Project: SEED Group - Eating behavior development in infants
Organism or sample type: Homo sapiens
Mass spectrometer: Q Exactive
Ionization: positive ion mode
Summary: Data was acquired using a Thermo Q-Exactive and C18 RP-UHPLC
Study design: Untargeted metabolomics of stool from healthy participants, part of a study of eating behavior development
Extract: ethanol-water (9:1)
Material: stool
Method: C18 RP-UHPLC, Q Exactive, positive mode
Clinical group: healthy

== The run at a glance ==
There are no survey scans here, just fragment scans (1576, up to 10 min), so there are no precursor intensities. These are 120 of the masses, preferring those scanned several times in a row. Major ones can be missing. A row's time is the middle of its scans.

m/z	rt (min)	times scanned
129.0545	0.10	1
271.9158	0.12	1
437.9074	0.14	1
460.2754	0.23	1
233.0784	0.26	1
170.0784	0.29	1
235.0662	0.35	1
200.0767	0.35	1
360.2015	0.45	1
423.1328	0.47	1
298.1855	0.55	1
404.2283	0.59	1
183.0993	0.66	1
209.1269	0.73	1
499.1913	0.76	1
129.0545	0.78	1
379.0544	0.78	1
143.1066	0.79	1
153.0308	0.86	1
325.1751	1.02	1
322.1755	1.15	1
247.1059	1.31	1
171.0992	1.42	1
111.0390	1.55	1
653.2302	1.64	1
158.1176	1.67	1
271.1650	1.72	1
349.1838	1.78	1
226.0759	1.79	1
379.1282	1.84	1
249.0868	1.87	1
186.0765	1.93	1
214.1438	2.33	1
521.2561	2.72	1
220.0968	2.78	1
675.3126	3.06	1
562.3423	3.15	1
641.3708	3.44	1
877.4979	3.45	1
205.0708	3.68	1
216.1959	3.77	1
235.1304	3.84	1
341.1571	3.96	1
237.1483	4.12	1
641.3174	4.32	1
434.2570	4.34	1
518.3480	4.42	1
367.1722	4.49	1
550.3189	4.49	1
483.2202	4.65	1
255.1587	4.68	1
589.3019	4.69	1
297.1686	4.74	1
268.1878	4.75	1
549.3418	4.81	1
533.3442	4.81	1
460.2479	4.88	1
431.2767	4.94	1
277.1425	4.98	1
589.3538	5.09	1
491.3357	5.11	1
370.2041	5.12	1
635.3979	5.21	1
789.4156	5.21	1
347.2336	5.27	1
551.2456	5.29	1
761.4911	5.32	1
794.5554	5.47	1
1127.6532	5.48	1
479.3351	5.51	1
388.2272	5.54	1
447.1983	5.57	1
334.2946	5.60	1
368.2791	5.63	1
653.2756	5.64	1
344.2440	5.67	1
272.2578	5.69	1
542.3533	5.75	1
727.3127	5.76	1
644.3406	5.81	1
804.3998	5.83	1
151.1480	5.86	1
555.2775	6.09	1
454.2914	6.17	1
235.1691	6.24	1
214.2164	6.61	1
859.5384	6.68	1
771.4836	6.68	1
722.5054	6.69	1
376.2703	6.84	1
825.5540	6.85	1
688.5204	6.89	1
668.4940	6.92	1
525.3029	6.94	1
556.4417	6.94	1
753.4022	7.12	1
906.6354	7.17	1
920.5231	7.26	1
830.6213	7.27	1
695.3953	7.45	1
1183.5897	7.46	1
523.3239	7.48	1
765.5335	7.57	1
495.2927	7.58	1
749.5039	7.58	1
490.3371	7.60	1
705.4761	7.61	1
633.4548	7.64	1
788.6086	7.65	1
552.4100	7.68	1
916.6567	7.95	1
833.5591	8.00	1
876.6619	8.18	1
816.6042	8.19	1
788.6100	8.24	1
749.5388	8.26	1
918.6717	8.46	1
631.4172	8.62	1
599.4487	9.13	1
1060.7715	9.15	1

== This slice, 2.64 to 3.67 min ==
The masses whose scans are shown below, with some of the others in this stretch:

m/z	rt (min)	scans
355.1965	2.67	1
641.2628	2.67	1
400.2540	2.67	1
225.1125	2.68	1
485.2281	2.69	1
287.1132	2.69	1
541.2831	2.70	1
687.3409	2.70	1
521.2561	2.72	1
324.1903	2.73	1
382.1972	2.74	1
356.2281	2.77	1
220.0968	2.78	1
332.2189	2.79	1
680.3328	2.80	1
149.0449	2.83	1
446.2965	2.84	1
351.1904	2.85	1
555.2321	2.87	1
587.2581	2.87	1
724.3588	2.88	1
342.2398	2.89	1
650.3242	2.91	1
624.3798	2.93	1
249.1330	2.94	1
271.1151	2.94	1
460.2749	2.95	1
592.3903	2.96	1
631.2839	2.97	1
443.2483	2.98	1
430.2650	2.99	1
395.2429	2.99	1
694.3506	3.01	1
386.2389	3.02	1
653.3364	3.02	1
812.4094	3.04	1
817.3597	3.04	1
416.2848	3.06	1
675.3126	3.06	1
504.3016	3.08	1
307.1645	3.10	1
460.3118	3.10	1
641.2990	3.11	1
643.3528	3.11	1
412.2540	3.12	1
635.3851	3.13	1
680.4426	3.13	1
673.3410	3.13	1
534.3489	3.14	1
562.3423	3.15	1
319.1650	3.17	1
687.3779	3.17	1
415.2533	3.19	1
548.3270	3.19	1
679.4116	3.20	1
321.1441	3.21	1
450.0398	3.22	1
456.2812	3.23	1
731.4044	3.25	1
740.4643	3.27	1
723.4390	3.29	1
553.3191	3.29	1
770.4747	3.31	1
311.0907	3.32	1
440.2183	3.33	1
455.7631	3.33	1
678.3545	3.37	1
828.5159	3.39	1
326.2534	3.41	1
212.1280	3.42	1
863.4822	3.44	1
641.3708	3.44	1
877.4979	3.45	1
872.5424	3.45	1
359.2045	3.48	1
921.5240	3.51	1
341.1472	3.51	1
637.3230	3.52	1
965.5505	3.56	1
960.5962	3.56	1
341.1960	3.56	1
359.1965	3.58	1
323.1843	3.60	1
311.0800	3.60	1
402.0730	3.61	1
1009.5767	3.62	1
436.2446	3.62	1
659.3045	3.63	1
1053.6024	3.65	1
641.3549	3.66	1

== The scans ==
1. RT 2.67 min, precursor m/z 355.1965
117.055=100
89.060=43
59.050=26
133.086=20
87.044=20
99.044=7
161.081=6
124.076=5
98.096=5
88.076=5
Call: Tentatively COC(=O)COCCOCCOCCOCCOCCOCCO (C15H30O9, [M+H]+). (p = 0.61). Likely class: Carboxylic acids and derivatives.
Peak assignments: m/z 59.050 C3H7O+; m/z 87.044 C4H7O2+; m/z 89.060 C4H9O2+; m/z 99.044 C5H7O2+; m/z 117.055 C5H9O3+; m/z 161.081 C7H13O4+
Structure candidates for C15H30O9 [M+H]+, most likely first: 61% COC(=O)COCCOCCOCCOCCOCCOCCO; 39% none of these

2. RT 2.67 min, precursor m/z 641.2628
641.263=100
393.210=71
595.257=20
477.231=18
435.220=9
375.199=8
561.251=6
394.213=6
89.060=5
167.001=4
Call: Neutral losses: CH2O2 to 595.257. By mass alone: 89.060 C4H9O2+. Candidate ion formulas, none certain: C32H41N4O8S+, score 0.08. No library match.

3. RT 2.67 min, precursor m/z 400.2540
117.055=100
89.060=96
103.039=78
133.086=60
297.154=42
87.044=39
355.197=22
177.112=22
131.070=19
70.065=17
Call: Likely formula C17H34O9 ([M+NH4]+, ion C17H38NO9+). (p = 0.82).
Peak assignments: m/z 87.044 C4H7O2+; m/z 89.060 C4H9O2+; m/z 103.039 C4H7O3+; m/z 117.055 C5H9O3+; m/z 131.070 C6H11O3+; m/z 177.112 C8H17O4+; m/z 297.154 C12H25O8+; m/z 355.197 C15H31O9+ loss of C2H7N

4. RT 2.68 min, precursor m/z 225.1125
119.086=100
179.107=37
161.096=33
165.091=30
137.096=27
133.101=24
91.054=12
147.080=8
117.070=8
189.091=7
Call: Likely formula C12H16O4 ([M+H]+, ion C12H17O4+). (p = 0.72).
Peak assignments: m/z 91.054 C7H7+; m/z 117.070 C9H9+; m/z 119.086 C9H11+; m/z 137.096 C9H13O+ loss of C3H4O3; m/z 147.080 C10H11O+ loss of C2H6O3; m/z 161.096 C11H13O+ loss of CH2O2 + H2O; m/z 165.091 C10H13O2+ loss of C2H4O2; m/z 179.107 C11H15O2+ loss of CH2O2; m/z 189.091 C12H13O2+ loss of 2 H2O

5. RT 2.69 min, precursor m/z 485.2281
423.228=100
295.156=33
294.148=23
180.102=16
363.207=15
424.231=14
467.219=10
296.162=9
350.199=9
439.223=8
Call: Neutral losses: H2O to 467.219. Candidate ion formulas, none certain: C26H33N2O7+, score 0.90. Top candidate: [M+H]+ of C26H32N2O7. Assuming C26H33N2O7+: fragments: 467.219 C26H31N2O6+, 439.223 C25H31N2O5+, 423.228 C25H31N2O4+, 363.207 C23H27N2O2+, 294.148 C19H20NO2+, 180.102 C10H14NO2+. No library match.

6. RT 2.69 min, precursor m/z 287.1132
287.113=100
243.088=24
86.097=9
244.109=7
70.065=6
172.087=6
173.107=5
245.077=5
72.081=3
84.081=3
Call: [M+H]+ of C14H14N4O3, probably 10-(2-hydroxyethyl)-7,8-dimethylbenzo[g]pteridine-2,4-dione, Cc1cc2nc3c(=O)[nH]c(=O)nc-3n(CCO)c2cc1C. (p = 0.70). Likely class: Pteridines and derivatives.
Peak assignments: m/z 70.065 C4H8N+; m/z 72.081 C4H10N+; m/z 84.081 C5H10N+; m/z 172.087 C10H10N3+; m/z 173.107 C11H13N2+; m/z 243.088 C12H11N4O2+ loss of C2H4O; m/z 244.109 C13H14N3O2+ loss of HNCO; m/z 287.113 C14H15N4O3+ (precursor)
Structure candidates for C14H14N4O3 [M+H]+, most likely first: 70% 10-(2-hydroxyethyl)-7,8-dimethylbenzo[g]pteridine-2,4-dione, Cc1cc2nc3c(=O)[nH]c(=O)nc-3n(CCO)c2cc1C; 30% none of these

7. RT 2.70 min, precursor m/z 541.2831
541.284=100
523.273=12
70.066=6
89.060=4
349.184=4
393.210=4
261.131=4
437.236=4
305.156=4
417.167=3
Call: Neutral losses: H2O to 523.273. By mass alone: 89.060 C4H9O2+, 70.066 C4H8N+. Possible markers: 89.060 (polyethylene glycol unit), 70.066 (proline immonium). No formula scored well. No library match.

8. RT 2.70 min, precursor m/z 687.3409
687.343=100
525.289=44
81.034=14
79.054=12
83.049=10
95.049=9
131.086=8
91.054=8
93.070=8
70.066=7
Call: Neutral losses: C6H10O5 to 525.289. By mass alone: 131.086 C10H11+, 95.049 C6H7O+, 93.070 C7H9+, 91.054 C7H7+, 83.049 C5H7O+, 81.034 C5H5O+, 79.054 C6H7+, 70.066 C4H8N+. Possible markers: 91.054 (benzyl or tropylium), 70.066 (proline immonium). No formula scored well. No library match.

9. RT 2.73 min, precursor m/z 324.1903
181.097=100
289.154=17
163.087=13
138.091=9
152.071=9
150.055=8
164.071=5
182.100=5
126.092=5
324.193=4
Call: Ion formula C16H26N3O4+; adduct and structure open. (p = 1.00).
Peak assignments: m/z 126.092 C7H12NO+; m/z 138.091 C8H12NO+; m/z 150.055 C8H8NO2+; m/z 152.071 C8H10NO2+; m/z 163.087 C9H11N2O+; m/z 164.071 C9H10NO2+; m/z 181.097 C9H13N2O2+; m/z 289.154 C16H21N2O3+ loss of H2O + NH3; m/z 324.193 C16H26N3O4+ (precursor)

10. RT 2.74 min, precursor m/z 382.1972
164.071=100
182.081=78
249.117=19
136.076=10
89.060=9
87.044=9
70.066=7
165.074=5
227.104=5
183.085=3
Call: Likely formula C18H27N3O6 ([M+H]+, ion C18H28N3O6+). (p = 0.91).
Peak assignments: m/z 70.066 C4H8N+; m/z 87.044 C4H7O2+; m/z 89.060 C4H9O2+; m/z 136.076 C8H10NO+; m/z 164.071 C9H10NO2+; m/z 182.081 C9H12NO3+
Structure candidates for C18H27N3O6 [M+H]+, most likely first: 5% Ser-Ile-Tyr, CCC(C)C(NC(=O)C(N)CO)C(=O)NC(Cc1ccc(O)cc1)C(=O)O; 4% Leu-Ser-Tyr, CC(C)CC(N)C(=O)NC(CO)C(=O)NC(Cc1ccc(O)cc1)C(=O)O; 3% Ser-Leu-Tyr, CC(C)CC(NC(=O)C(N)CO)C(=O)NC(Cc1ccc(O)cc1)C(=O)O; 3% Ile-Ser-Tyr, CCC(C)C(N)C(=O)NC(CO)C(=O)NC(Cc1ccc(O)cc1)C(=O)O; 85% none of these

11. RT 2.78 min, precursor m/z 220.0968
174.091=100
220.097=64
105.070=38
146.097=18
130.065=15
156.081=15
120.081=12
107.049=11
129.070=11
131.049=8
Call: Ion formula C12H14NO3+; adduct and structure open. (p = 0.99). Likely class: Carboxylic acids and derivatives.
Peak assignments: m/z 105.070 C8H9+; m/z 107.049 C7H7O+; m/z 120.081 C8H10N+; m/z 129.070 C10H9+ loss of C2H5NO3; m/z 130.065 C9H8N+ loss of C3H6O3; m/z 131.049 C9H7O+ loss of C3H7NO2; m/z 146.097 C10H12N+ loss of C2H2O3; m/z 156.081 C11H10N+ loss of CH2O2 + H2O; m/z 174.091 C11H12NO+ loss of CH2O2; m/z 220.097 C12H14NO3+ (precursor)

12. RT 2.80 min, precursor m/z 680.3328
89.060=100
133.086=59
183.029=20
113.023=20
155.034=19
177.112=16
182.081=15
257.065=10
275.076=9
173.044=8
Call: Candidate ion formulas, none certain: C27H54NO18+, score 0.55. Top candidate: [M+NH4]+ of C27H50O18. Assuming C27H54NO18+: fragment formulas: 275.076 C11H15O8+, 257.065 C11H13O7+, 183.029 C8H7O5+, 182.081 C9H12NO3+, 177.112 C8H17O4+, 173.044 C7H9O5+, 155.034 C7H7O4+, 113.023 C5H5O3+, 89.060 C4H9O2+. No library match.

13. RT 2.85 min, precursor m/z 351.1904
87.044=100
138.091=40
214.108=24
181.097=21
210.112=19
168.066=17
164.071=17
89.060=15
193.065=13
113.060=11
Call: By mass alone: 138.091 C8H12NO+, 113.060 C6H9O2+, 89.060 C4H9O2+, 87.044 C4H7O2+. Possible markers: 89.060 (polyethylene glycol unit). Candidate ion formulas, none certain: C18H27N2O5+, score 0.49. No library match.

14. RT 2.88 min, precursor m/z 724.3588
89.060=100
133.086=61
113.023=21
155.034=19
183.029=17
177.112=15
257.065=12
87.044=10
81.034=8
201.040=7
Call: Candidate ion formulas, none certain: C29H58NO19+, score 0.60; C33H60NO12P2+, score 0.11. Top candidate: [M+NH4]+ of C29H54O19. Assuming C29H58NO19+: fragments: 257.065 C11H13O7+, 201.040 C8H9O6+, 183.029 C8H7O5+, 177.112 C8H17O4+, 155.034 C7H7O4+, 113.023 C5H5O3+, 89.060 C4H9O2+, 87.044 C4H7O2+, 81.034 C5H5O+. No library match.

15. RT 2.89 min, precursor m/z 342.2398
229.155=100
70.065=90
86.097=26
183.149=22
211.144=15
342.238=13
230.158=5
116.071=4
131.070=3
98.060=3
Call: C17H31N3O4, seen as [M+H]+. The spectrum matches diprotin A, CCC(C)C(N)C(=O)N1CCCC1C(=O)NC(C(=O)O)C(C)CC (MSI level 2). Stereochemistry is not determined. Class: Organic acids and derivatives / Carboxylic acids and derivatives.
Peak assignments: m/z 70.065 C4H8N+; m/z 86.097 C5H12N+; m/z 98.060 C5H8NO+; m/z 116.071 C5H10NO2+; m/z 183.149 C10H19N2O+; m/z 211.144 C11H19N2O2+; m/z 229.155 C11H21N2O3+; m/z 342.238 C17H32N3O4+ (precursor)

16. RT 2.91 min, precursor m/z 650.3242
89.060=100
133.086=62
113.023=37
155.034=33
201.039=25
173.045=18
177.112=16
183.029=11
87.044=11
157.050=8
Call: Likely formula C27H47N5O13 ([M+H]+, ion C27H48N5O13+). (p = 0.83). Likely class: Carboxylic acids and derivatives. A better scan would help confirm this.
Peak assignments: m/z 87.044 C4H7O2+; m/z 89.060 C4H9O2+; m/z 113.023 C5H5O3+; m/z 155.034 C7H7O4+; m/z 157.050 C7H9O4+; m/z 173.045 C7H9O5+; m/z 177.112 C8H17O4+; m/z 183.029 C8H7O5+; m/z 201.039 C8H9O6+

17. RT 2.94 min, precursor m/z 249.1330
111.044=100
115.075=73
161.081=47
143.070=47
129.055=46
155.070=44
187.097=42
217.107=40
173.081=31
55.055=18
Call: Likely formula C11H20O6 ([M+H]+, ion C11H21O6+). (p = 0.98).
Peak assignments: m/z 55.055 C4H7+; m/z 111.044 C6H7O2+; m/z 115.075 C6H11O2+; m/z 129.055 C6H9O3+; m/z 143.070 C7H11O3+; m/z 155.070 C8H11O3+; m/z 161.081 C7H13O4+ loss of C4H8O2; m/z 173.081 C8H13O4+ loss of C3H8O2; m/z 187.097 C9H15O4+ loss of C2H6O2; m/z 217.107 C10H17O5+ loss of CH4O
Structure candidates for C11H20O6 [M+H]+, most likely first: 13% 6-O-[2-(2-hydroxyethoxy)ethyl] 1-O-methyl hexanedioate, COC(=O)CCCCC(=O)OCCOCCO (in silico); 4% O=C(O)CCCCCC(=O)OCCOCCO (in silico); 83% none of these

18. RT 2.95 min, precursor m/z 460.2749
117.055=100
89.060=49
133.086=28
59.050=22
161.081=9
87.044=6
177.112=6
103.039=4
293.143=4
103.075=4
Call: [M+NH4]+ of C19H38O11, probably COC(=O)COCCOCCOCCOCCOCCOCCOCCOCCO. (p = 0.73). Likely class: Carboxylic acids and derivatives.
Peak assignments: m/z 59.050 C3H7O+; m/z 87.044 C4H7O2+; m/z 89.060 C4H9O2+ (piece *CCOCCO); m/z 103.039 C4H7O3+; m/z 117.055 C5H9O3+; m/z 161.081 C7H13O4+; m/z 177.112 C8H17O4+ (piece *CCOCCOCCOCCO)
Structure candidates for C19H38O11 [M+NH4]+, most likely first: 73% COC(=O)COCCOCCOCCOCCOCCOCCOCCOCCO; 5% O=C(O)CCOCCOCCOCCOCCOCCOCCOCCOCCO; 22% none of these

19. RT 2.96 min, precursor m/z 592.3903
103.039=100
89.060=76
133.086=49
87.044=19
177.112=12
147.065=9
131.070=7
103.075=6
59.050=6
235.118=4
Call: Likely formula C26H54O13 ([M+NH4]+, ion C26H58NO13+). (p = 0.92). Likely class: Organooxygen compounds.
Peak assignments: m/z 59.050 C3H7O+; m/z 87.044 C4H7O2+; m/z 89.060 C4H9O2+; m/z 103.039 C4H7O3+; m/z 103.075 C5H11O2+; m/z 131.070 C6H11O3+; m/z 147.065 C6H11O4+; m/z 177.112 C8H17O4+

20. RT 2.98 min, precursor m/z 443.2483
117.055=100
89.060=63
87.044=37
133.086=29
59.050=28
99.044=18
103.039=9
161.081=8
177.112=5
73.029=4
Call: Elutes with scan 18, and the two masses fit one molecule, C19H38O11, as [M+NH4]+ there and [M+H]+ here. The ion is then C19H39O11+.
Peak assignments: m/z 59.050 C3H7O+; m/z 87.044 C4H7O2+; m/z 89.060 C4H9O2+; m/z 99.044 C5H7O2+; m/z 103.039 C4H7O3+; m/z 117.055 C5H9O3+; m/z 161.081 C7H13O4+; m/z 177.112 C8H17O4+
Structure candidates for C19H38O11 [M+H]+, most likely first: 43% COC(=O)COCCOCCOCCOCCOCCOCCOCCOCCO; 10% O=C(O)CCOCCOCCOCCOCCOCCOCCOCCOCCO; 47% none of these

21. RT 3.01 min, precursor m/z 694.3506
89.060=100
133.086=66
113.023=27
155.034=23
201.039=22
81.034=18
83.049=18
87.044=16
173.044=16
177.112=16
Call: By mass alone: 155.034 C7H7O4+, 113.023 C5H5O3+, 89.060 C4H9O2+, 87.044 C4H7O2+, 83.049 C5H7O+, 81.034 C5H5O+. Possible markers: 89.060 (polyethylene glycol unit). Candidate ion formulas, none certain: C28H56NO18+, score 0.14. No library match.

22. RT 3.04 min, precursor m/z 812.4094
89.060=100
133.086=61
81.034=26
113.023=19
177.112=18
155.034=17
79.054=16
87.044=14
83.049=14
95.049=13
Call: By mass alone: 113.023 C5H5O3+, 95.049 C6H7O+, 89.060 C4H9O2+, 87.044 C4H7O2+, 83.049 C5H7O+, 81.034 C5H5O+, 79.054 C6H7+. Possible markers: 89.060 (polyethylene glycol unit). No formula scored well. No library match.

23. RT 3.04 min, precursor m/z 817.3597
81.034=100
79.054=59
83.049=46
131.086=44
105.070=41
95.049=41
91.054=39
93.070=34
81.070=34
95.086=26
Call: By mass alone: 131.086 C10H11+, 105.070 C8H9+, 95.086 C7H11+, 95.049 C6H7O+, 93.070 C7H9+, 91.054 C7H7+, 83.049 C5H7O+, 81.070 C6H9+, 81.034 C5H5O+, 79.054 C6H7+. Possible markers: 91.054 (benzyl or tropylium). No formula scored well. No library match.

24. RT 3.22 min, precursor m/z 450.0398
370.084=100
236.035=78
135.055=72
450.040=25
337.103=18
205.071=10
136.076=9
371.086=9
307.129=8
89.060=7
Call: Tentatively Cc1c(OCC(F)(F)F)ccnc1CSc1nc2ccc(OS(=O)(=O)O)cc2[nH]1 or a related isomer (C16H14F3N3O5S2, [M+H]+). (p = 0.52). Likely class: Benzimidazoles.
Peak assignments: m/z 89.060 C4H9O2+; m/z 135.055 C7H7N2O+; m/z 136.076 C8H10NO+; m/z 337.103 C16H14F3N3O2+•; m/z 370.084 C16H15F3N3O2S+ loss of SO3; m/z 450.040 C16H15F3N3O5S2+ (precursor)
Structure candidates for C16H14F3N3O5S2 [M+H]+, most likely first: 39% Cc1c(OCC(F)(F)F)ccnc1CSc1nc2ccc(OS(=O)(=O)O)cc2[nH]1; 29% Cc1c(OCC(F)(F)F)ccnc1CSc1nc2c(OS(=O)(=O)O)cccc2[nH]1; 32% none of these

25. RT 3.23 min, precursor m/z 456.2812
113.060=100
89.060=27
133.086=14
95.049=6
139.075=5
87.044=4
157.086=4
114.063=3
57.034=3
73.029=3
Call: Tentatively C=C(C)C(=O)OCCOCCOCCOCCOCCOCCOCCOCCO (C20H38O10, [M+NH4]+). (p = 0.64).
Peak assignments: m/z 87.044 C4H7O2+; m/z 89.060 C4H9O2+; m/z 95.049 C6H7O+; m/z 113.060 C6H9O2+; m/z 139.075 C8H11O2+
Structure candidates for C20H38O10 [M+NH4]+, most likely first: 64% C=C(C)C(=O)OCCOCCOCCOCCOCCOCCOCCOCCO; 4% C#COCCOCCOCCOCCOCCOCCOCCOCCOCCO; 32% none of these

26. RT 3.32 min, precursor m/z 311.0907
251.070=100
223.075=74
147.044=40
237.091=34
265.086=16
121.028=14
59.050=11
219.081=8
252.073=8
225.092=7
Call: Likely formula C18H14O5 ([M+H]+, ion C18H15O5+). (p = 0.84).
Peak assignments: m/z 59.050 C3H7O+; m/z 121.028 C7H5O2+; m/z 147.044 C9H7O2+; m/z 219.081 C16H11O+ loss of C2H4O4; m/z 223.075 C15H11O2+ loss of C3H4O3; m/z 225.092 C15H13O2+ loss of C3H2O3; m/z 237.091 C16H13O2+ loss of C2H2O3; m/z 251.070 C16H11O3+ loss of C2H4O2; m/z 265.086 C17H13O3+ loss of CH2O2

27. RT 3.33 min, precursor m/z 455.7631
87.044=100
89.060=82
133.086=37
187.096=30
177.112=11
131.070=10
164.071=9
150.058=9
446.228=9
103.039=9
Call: By mass alone: 131.070 C6H11O3+, 103.039 C4H7O3+, 89.060 C4H9O2+, 87.044 C4H7O2+. Possible markers: 89.060 (polyethylene glycol unit). No formula scored well. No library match.

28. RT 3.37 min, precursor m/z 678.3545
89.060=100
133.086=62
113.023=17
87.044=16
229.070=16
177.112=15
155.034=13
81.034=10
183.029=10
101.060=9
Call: By mass alone: 113.023 C5H5O3+, 101.060 C5H9O2+, 89.060 C4H9O2+, 87.044 C4H7O2+, 81.034 C5H5O+. Possible markers: 89.060 (polyethylene glycol unit). Candidate ion formulas, none certain: C28H56NO17+, score 0.45. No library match.

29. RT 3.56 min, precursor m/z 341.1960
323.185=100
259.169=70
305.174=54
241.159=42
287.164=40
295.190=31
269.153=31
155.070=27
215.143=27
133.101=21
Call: Ion formula C18H29O6+; adduct and structure open. (p = 0.99).
Peak assignments: m/z 155.070 C8H11O3+; m/z 215.143 C15H19O+; m/z 241.159 C17H21O+; m/z 259.169 C17H23O2+; m/z 269.153 C18H21O2+; m/z 287.164 C18H23O3+ loss of 3 H2O; m/z 295.190 C17H27O4+ loss of CH2O2; m/z 305.174 C18H25O4+ loss of 2 H2O; m/z 323.185 C18H27O5+ loss of H2O

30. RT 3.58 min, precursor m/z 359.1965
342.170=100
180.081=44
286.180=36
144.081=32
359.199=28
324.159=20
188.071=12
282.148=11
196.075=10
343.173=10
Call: Likely formula C20H26N2O4 ([M+H]+, ion C20H27N2O4+). (p = 0.86).
Peak assignments: m/z 144.081 C10H10N+; m/z 180.081 C13H10N+; m/z 188.071 C11H10NO2+; m/z 196.075 C13H10NO+; m/z 282.148 C18H20NO2+ loss of C2H7NO2; m/z 286.180 C18H24NO2+ loss of C2H3NO2; m/z 324.159 C20H22NO3+ loss of H2O + NH3; m/z 342.170 C20H24NO4+ loss of NH3; m/z 359.199 C20H27N2O4+ (precursor)
Structure candidates for C20H26N2O4 [M+H]+, most likely first: 17% O=C(O)CCCCCCCC1NC(C(=O)O)Cc2c1[nH]c1ccccc21 (in silico); 83% none of these

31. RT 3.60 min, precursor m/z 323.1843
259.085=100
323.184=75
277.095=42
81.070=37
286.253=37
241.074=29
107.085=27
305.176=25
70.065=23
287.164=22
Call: Neutral losses: 2 H2O to 287.164. By mass alone: 107.085 C8H11+, 81.070 C6H9+, 70.065 C4H8N+. Possible markers: 70.065 (proline immonium). No formula scored well. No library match.

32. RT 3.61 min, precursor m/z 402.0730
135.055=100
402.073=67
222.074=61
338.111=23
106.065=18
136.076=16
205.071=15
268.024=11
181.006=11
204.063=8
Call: [M+H]+ of C16H14F3N3O4S, probably Cc1c(OCC(F)(F)F)ccnc1CS(=O)(=O)c1nc2ccc(O)cc2[nH]1. (p = 0.71). Likely class: Benzimidazoles.
Peak assignments: m/z 106.065 C7H8N+; m/z 135.055 C7H7N2O+ (piece *c1nc2ccc(O)cc2[nH]1); m/z 136.076 C8H10NO+; m/z 338.111 C16H15F3N3O2+ loss of O2S; m/z 402.073 C16H15F3N3O4S+ (precursor)
Structure candidates for C16H14F3N3O4S [M+H]+, most likely first: 71% Cc1c(OCC(F)(F)F)ccnc1CS(=O)(=O)c1nc2ccc(O)cc2[nH]1; 4% Cc1c(OCC(F)(F)F)cc[n+]([O-])c1CS(=O)(=O)c1nc2ccccc2[nH]1; 25% none of these

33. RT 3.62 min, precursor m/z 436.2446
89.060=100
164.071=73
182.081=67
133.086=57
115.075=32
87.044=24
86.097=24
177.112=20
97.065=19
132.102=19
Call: By mass alone: 132.102 C6H14NO2+, 115.075 C6H11O2+, 97.065 C6H9O+, 89.060 C4H9O2+, 87.044 C4H7O2+, 86.097 C5H12N+. Possible markers: 89.060 (polyethylene glycol unit), 86.097 (leucine or isoleucine immonium). Candidate ion formulas, none certain: C20H39NO7P+, score 0.25; C22H34N3O6+, score 0.12. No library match.

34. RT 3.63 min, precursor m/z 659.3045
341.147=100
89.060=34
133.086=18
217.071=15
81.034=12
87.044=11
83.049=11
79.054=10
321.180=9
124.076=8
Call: Ion formula probably C34H44N4NaO8+. This ion alone may not settle the call. (p = 0.69).
Peak assignments: m/z 79.054 C6H7+; m/z 81.034 C5H5O+; m/z 83.049 C5H7O+; m/z 87.044 C4H7O2+; m/z 124.076 C7H10NO+; m/z 321.180 C17H25N2O4+

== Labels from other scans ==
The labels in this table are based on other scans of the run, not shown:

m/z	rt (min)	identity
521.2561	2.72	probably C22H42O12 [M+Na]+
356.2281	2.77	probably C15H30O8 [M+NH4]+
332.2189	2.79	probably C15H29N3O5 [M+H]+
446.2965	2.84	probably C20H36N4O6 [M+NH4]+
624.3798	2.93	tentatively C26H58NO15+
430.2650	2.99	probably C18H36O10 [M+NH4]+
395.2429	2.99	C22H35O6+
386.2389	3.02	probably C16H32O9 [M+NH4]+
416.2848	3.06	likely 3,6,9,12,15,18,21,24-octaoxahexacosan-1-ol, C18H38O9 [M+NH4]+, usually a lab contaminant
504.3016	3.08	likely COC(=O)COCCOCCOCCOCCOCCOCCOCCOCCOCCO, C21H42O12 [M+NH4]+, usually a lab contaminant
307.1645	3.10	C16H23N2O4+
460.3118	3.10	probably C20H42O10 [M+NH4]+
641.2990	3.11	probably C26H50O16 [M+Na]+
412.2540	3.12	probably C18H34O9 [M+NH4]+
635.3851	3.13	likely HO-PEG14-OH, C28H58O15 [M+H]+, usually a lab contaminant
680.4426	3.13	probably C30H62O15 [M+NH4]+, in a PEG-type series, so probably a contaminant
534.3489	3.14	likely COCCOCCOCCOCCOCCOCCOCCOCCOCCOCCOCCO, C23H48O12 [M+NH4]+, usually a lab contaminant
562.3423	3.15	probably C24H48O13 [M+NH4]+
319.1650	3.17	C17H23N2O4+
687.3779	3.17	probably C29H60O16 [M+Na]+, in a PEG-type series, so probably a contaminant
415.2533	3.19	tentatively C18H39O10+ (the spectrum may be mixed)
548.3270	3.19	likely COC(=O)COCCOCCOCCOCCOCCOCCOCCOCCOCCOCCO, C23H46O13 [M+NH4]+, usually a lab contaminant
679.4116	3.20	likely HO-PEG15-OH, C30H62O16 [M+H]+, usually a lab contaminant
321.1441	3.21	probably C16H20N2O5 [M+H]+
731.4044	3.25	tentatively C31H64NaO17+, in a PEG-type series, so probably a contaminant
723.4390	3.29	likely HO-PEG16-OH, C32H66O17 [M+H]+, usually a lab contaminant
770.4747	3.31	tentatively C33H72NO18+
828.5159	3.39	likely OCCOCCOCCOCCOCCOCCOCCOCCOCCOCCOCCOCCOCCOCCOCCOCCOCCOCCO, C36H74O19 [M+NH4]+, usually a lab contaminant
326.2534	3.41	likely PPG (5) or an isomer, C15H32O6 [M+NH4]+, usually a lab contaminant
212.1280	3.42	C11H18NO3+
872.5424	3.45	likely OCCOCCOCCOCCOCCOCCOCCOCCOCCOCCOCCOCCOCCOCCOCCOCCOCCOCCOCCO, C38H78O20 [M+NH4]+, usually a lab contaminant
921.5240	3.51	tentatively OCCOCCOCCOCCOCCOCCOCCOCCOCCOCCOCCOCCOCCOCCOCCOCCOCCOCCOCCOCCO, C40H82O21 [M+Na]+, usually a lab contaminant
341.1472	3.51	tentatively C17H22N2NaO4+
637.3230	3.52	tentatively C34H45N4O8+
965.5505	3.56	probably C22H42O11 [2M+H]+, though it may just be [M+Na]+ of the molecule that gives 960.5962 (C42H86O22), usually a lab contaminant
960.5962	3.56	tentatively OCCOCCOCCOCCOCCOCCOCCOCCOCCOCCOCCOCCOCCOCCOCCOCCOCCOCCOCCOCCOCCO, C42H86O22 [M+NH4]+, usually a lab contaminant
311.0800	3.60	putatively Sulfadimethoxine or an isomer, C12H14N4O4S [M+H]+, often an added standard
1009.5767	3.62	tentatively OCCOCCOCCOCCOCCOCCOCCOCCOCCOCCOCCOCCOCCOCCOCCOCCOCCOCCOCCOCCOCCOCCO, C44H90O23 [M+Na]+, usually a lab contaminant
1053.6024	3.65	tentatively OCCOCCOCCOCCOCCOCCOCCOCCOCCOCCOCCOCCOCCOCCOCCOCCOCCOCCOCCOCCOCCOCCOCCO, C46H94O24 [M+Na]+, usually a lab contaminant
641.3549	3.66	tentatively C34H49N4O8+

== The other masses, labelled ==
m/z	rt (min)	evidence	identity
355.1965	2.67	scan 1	tentatively COC(=O)COCCOCCOCCOCCOCCOCCO, C15H30O9 [M+H]+, usually a lab contaminant
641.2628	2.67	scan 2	unknown
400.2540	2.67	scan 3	probably C17H34O9 [M+NH4]+
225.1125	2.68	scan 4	probably C12H16O4 [M+H]+
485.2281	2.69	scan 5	unknown
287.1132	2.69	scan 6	likely 10-(2-hydroxyethyl)-7,8-dimethylbenzo[g]pteridine-2,4-dione, C14H14N4O3 [M+H]+
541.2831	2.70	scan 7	unknown
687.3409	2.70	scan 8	unknown
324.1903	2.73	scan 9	C16H26N3O4+
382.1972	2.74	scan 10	probably C18H27N3O6 [M+H]+
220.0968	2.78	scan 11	C12H14NO3+
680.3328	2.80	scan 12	unknown
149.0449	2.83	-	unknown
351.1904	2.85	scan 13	unknown
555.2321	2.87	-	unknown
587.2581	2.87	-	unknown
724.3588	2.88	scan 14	unknown
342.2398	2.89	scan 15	putatively diprotin A or an isomer, C17H31N3O4 [M+H]+
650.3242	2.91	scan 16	probably C27H47N5O13 [M+H]+
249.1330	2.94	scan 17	probably C11H20O6 [M+H]+
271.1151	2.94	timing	probably [M+Na]+ of the molecule that gives 249.1330 (C11H20O6)
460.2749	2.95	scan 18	likely COC(=O)COCCOCCOCCOCCOCCOCCOCCOCCO, C19H38O11 [M+NH4]+, usually a lab contaminant
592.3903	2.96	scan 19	probably C26H54O13 [M+NH4]+, in a PEG-type series, so probably a contaminant
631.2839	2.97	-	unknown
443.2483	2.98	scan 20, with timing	probably [M+H]+ of the molecule that gives 460.2749 (likely COC(=O)COCCOCCOCCOCCOCCOCCOCCOCCO), usually a lab contaminant
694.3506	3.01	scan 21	unknown
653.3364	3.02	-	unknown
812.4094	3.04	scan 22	unknown
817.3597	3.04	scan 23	unknown
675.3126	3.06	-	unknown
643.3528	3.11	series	probably an ethoxylated polymer, in a series with steps of C2H4O
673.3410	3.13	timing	probably [M+K]+ of the molecule that gives 635.3851 (likely HO-PEG14-OH), usually a lab contaminant
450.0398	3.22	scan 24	tentatively Cc1c(OCC(F)(F)F)ccnc1CSc1nc2ccc(OS(=O)(=O)O)cc2[nH]1 or an isomer, C16H14F3N3O5S2 [M+H]+
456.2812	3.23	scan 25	tentatively C=C(C)C(=O)OCCOCCOCCOCCOCCOCCOCCOCCO, C20H38O10 [M+NH4]+, usually a lab contaminant
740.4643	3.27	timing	probably [M+NH4]+ of the molecule that gives 723.4390 (likely HO-PEG16-OH), usually a lab contaminant
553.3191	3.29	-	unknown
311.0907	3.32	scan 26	probably C18H14O5 [M+H]+
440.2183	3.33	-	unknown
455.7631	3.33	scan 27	unknown
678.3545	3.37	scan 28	unknown
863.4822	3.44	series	probably an ethoxylated polymer, in a series with steps of C2H4O
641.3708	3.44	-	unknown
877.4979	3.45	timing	probably [M+Na]+ of the molecule that gives 872.5424 (C38H78O20), usually a lab contaminant
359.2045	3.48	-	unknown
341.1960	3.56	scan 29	C18H29O6+
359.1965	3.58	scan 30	probably C20H26N2O4 [M+H]+
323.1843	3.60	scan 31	unknown
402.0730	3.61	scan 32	likely Cc1c(OCC(F)(F)F)ccnc1CS(=O)(=O)c1nc2ccc(O)cc2[nH]1, C16H14F3N3O4S [M+H]+
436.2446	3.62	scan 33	unknown
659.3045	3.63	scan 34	tentatively C34H44N4NaO8+

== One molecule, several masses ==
- At 2.94 min, 2 masses probably come from one molecule, C11H20O6: 249.1330 [M+H]+ and 271.1151 [M+Na]+.
- At 2.95 min, 2 masses probably come from one molecule, likely COC(=O)COCCOCCOCCOCCOCCOCCOCCOCCO (C19H38O11), usually a lab contaminant: 460.2749 [M+NH4]+ and 443.2483 [M+H]+.
- At 3.13 min, 2 masses probably come from one molecule, likely HO-PEG14-OH (C28H58O15), usually a lab contaminant: 635.3851 [M+H]+ and 673.3410 [M+K]+.
- At 3.29 min, 2 masses probably come from one molecule, likely HO-PEG16-OH (C32H66O17), usually a lab contaminant: 723.4390 [M+H]+ and 740.4643 [M+NH4]+.
- At 3.45 min, 2 masses probably come from one molecule, likely OCCOCCOCCOCCOCCOCCOCCOCCOCCOCCOCCOCCOCCOCCOCCOCCOCCOCCOCCO (C38H78O20), usually a lab contaminant: 872.5424 [M+NH4]+ and 877.4979 [M+Na]+.